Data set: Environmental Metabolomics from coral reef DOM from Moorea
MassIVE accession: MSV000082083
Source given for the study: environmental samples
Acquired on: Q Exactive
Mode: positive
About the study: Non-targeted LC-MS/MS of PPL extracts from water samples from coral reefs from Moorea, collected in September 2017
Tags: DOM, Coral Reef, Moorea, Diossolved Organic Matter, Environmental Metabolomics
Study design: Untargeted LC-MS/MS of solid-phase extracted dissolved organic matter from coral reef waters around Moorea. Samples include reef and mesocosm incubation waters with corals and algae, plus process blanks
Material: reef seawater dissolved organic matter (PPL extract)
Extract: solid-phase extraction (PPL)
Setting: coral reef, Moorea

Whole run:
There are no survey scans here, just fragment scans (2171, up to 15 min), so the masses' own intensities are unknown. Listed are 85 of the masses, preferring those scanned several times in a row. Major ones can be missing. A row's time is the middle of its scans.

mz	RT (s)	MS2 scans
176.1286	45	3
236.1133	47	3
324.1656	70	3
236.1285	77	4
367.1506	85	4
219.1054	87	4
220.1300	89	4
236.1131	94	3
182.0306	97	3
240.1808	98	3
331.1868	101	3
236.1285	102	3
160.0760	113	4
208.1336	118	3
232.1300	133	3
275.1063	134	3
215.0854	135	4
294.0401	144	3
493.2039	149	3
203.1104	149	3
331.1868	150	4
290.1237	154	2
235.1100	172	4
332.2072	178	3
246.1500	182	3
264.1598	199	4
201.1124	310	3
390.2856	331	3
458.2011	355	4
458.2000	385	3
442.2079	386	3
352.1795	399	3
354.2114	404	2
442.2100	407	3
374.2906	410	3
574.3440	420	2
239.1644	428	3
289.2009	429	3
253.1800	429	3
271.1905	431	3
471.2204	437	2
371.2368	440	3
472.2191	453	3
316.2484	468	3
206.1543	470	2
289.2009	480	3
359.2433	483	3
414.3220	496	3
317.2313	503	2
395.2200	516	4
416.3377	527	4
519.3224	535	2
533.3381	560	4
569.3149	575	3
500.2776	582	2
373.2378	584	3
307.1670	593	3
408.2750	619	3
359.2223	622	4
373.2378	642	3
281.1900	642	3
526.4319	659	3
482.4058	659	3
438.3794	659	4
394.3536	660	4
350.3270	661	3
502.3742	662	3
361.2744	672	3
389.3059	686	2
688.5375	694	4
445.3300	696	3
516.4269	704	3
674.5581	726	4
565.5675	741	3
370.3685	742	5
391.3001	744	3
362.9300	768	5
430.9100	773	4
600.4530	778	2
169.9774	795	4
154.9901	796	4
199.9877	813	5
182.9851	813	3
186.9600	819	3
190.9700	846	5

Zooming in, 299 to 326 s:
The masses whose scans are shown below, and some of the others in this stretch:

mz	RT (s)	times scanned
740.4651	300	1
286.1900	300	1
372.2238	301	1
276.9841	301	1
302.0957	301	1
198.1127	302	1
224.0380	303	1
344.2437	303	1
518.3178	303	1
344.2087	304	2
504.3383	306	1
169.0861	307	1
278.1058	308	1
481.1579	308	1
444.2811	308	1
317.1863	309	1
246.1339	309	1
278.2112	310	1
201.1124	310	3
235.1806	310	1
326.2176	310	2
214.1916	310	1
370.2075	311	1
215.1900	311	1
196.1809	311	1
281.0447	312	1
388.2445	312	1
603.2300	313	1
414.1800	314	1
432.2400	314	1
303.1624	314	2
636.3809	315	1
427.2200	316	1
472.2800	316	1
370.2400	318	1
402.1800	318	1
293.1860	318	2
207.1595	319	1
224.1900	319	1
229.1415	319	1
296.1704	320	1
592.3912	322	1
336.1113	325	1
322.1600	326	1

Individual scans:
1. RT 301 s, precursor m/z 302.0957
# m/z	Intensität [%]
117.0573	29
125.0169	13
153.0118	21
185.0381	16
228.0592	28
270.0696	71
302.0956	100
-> C15H16N3O2S+; most likely C15H15N3O2S as [M+H]+. No structure assigned. (p = 0.96)

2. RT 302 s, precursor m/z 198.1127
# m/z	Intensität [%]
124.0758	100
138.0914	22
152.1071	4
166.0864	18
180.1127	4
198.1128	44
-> Assigned product ions: 166.0864 C9H12NO2+, 152.1071 C9H14NO+, 138.0914 C8H12NO+, 124.0758 C7H10NO+. C10H16NO3+; most likely C10H15NO3 as [M+H]+. No structure assigned. (p = 0.72)

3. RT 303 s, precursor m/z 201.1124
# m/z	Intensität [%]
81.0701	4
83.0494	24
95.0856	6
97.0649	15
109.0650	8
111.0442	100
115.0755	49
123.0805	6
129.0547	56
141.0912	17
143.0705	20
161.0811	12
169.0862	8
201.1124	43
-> The ion is C10H17O4+. (p = 1.00)

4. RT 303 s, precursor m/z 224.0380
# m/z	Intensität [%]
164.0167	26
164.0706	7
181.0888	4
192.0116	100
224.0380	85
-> C10H10NO3S+; most likely C10H9NO3S as [M+H]+. No structure assigned. (p = 0.85)

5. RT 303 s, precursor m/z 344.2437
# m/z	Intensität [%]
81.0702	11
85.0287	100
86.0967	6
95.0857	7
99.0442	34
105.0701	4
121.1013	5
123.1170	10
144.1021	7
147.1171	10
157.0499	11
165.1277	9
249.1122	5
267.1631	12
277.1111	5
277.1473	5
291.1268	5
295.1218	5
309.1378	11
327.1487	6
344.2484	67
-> Peaks explained: 157.0499 C7H9O4+, 147.1171 C11H15+, 123.1170 C9H15+, 99.0442 C5H7O2+, 85.0287 C4H5O2+, 81.0702 C6H9+. [M+H]+ of CAR 11:1;O, C18H33NO5 (rule-based lipid annotation).

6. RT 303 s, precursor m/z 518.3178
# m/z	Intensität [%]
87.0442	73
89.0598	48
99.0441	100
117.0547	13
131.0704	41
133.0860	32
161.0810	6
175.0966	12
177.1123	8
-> C22H48NO12+; most likely C22H44O12 as [M+NH4]+. No structure assigned. (p = 0.99). Class: Carboxylic acids and derivatives.
Chance of each structure for C22H44O12 [M+NH4]+: COC(=O)CCOCCOCCOCCOCCOCCOCCOCCOCCOCCO (47%) | COCCOCCOCCOCCOCCOCCOCCOCCOCCOCCC(=O)O (4%) | something else (49%)

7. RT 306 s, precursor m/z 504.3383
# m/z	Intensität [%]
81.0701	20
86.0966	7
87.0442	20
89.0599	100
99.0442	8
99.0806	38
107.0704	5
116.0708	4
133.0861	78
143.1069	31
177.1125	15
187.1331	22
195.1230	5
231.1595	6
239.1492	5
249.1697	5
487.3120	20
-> Assigned product ions: 143.1069 C8H15O2+, 133.0861 C6H13O3+, 99.0806 C6H11O+, 89.0599 C4H9O2+. C22H50NO11+; most likely C22H46O11 as [M+NH4]+. No structure assigned. (p = 0.99) Class: Organooxygen compounds.

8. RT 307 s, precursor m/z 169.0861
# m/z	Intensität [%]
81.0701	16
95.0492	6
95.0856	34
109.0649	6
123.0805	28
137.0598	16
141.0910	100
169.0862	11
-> The ion is C9H13O3+. (p = 1.00).
Chance of each structure: 4,7-dioxononanoic acid, CCC(=O)CCC(=O)CCC(=O)O as [M+H-H2O]+ (7%) | Epoxyoxophorone, CC1(C)CC(=O)C2OC2(C)C1=O as [M+H]+ (4%) | something else (89%)

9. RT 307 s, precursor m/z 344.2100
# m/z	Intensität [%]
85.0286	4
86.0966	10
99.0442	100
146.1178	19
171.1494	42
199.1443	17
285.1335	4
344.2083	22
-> Low-mass fragments fit 171.1494 C9H19N2O+, 146.1178 C7H16NO2+, 99.0442 C5H7O2+, 86.0966 C5H12N+. Formula: undetermined. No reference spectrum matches.

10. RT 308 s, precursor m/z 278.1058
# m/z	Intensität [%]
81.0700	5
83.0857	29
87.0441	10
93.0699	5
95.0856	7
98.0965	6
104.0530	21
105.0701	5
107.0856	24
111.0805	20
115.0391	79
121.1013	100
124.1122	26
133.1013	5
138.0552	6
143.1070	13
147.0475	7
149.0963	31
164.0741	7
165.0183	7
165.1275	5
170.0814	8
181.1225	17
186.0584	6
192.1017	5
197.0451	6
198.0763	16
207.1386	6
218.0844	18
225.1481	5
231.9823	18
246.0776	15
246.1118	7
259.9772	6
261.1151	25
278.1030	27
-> Losses from the precursor: C2H4O2 to 218.0844. C11H20NO5S+; most likely C11H19NO5S as [M+H]+. No structure assigned. A better scan would help confirm this. (p = 0.85)

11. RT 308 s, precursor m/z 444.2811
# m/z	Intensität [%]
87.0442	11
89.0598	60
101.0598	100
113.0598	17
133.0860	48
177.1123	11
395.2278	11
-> C19H42NO10+; most likely C19H38O10 as [M+NH4]+. No structure assigned. (p = 0.99).
Chance of each structure for C19H38O10 [M+NH4]+: COC(=O)CCCOCCOCCOCCOCCOCCOCCOCCO (in silico) (7%) | CCOC(=O)CCOCCOCCOCCOCCOCCOCCOCCO (6%) | something else (87%)

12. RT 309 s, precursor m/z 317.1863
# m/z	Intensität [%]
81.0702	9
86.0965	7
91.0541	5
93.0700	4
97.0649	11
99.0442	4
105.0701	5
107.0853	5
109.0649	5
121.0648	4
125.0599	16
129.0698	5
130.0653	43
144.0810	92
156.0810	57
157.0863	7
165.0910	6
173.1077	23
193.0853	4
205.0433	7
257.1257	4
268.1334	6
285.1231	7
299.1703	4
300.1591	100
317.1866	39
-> Assigned ions: 300.1591 C18H22NO3+, 156.0810 C11H10N+, 144.0810 C10H10N+, 130.0653 C9H8N+. C18H25N2O3+; most likely C18H24N2O3 as [M+H]+. No structure assigned. (p = 0.90).
Chance of each structure for C18H24N2O3 [M+H]+: O=C(O)CCCCCCC(=O)NCCc1c[nH]c2ccccc12 (in silico) (12%) | COC(=O)CCCCCC(=O)NCCc1c[nH]c2ccccc12 (in silico) (5%) | something else (83%)

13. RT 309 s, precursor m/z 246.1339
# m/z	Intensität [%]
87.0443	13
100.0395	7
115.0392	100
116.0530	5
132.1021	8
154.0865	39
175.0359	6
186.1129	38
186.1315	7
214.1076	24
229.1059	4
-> Assigned product ions: 154.0865 C8H12NO2+, 115.0392 C5H7O3+. C11H20NO5+; most likely C11H19NO5 as [M+H]+. No structure assigned. (p = 0.94) Class: Carboxylic acids and derivatives.

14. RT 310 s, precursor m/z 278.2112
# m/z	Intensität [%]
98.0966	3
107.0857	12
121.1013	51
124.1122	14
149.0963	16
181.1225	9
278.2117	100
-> The ion is C17H28NO2+. (p = 0.99)

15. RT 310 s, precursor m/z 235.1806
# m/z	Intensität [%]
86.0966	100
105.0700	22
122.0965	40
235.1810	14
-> C14H23N2O+; most likely C14H22N2O as [M+H]+. No structure assigned. (p = 0.99) Class: Carboxylic acids and derivatives.

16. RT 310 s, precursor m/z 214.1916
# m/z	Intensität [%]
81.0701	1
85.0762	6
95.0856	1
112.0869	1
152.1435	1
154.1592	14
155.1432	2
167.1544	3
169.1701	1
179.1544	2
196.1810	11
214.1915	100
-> Peaks explained: 196.1810 C11H22N3+, 154.1592 C10H20N+, 85.0762 C4H9N2+. C11H24N3O+; most likely C11H23N3O as [M+H]+. No structure assigned. (p = 0.87)

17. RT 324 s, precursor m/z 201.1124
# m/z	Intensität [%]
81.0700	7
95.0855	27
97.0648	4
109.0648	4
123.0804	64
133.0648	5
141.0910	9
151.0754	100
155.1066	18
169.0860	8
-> The ion is C10H17O4+. May be an in-source fragment. (p = 1.00)

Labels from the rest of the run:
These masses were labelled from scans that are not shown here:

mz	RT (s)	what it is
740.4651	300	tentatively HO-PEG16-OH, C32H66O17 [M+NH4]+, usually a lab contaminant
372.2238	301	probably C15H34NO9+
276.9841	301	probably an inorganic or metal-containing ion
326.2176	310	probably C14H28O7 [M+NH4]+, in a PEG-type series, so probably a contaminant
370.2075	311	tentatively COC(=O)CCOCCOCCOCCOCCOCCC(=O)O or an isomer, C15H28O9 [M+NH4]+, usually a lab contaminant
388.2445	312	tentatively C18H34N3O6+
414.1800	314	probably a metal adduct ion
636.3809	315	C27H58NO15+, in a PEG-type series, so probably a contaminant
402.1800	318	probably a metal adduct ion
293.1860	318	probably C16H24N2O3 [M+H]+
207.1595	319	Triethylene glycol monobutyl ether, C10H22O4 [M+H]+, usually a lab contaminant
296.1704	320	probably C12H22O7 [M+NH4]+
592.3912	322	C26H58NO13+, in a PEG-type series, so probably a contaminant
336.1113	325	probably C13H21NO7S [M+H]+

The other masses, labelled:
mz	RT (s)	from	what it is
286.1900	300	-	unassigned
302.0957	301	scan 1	probably C15H15N3O2S [M+H]+
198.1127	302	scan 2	probably C10H15NO3 [M+H]+
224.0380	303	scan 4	probably C10H9NO3S [M+H]+
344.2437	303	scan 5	CAR 11:1;O, C18H33NO5 [M+H]+
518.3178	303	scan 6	probably C22H44O12 [M+NH4]+, in a PEG-type series, so probably a contaminant
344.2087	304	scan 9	unassigned
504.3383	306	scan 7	probably C22H46O11 [M+NH4]+, in a PEG-type series, so probably a contaminant
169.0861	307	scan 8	C9H13O3+
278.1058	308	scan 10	probably C11H19NO5S [M+H]+
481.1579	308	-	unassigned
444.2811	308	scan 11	probably C19H38O10 [M+NH4]+
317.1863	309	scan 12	probably C18H24N2O3 [M+H]+
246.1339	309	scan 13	probably C11H19NO5 [M+H]+
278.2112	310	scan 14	C17H28NO2+
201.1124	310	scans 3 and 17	C10H17O4+
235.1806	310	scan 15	probably C14H22N2O [M+H]+
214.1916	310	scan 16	probably C11H23N3O [M+H]+
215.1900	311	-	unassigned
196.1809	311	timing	probably [M+H-H2O]+ of the molecule that gives 214.1916 (C11H23N3O)
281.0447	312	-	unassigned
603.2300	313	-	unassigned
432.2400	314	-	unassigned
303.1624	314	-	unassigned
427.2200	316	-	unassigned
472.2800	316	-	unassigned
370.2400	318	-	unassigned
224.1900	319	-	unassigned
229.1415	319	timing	probably [M+Na]+ of the molecule that gives 207.1595 (Triethylene glycol monobutyl ether), usually a lab contaminant
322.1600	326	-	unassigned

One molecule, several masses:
- At 310 s, 2 masses probably come from one molecule, C11H23N3O: 214.1916 [M+H]+ and 196.1809 [M+H-H2O]+.
- At 319 s, 2 masses probably come from one molecule, Triethylene glycol monobutyl ether (C10H22O4), usually a lab contaminant: 207.1595 [M+H]+ and 229.1415 [M+Na]+.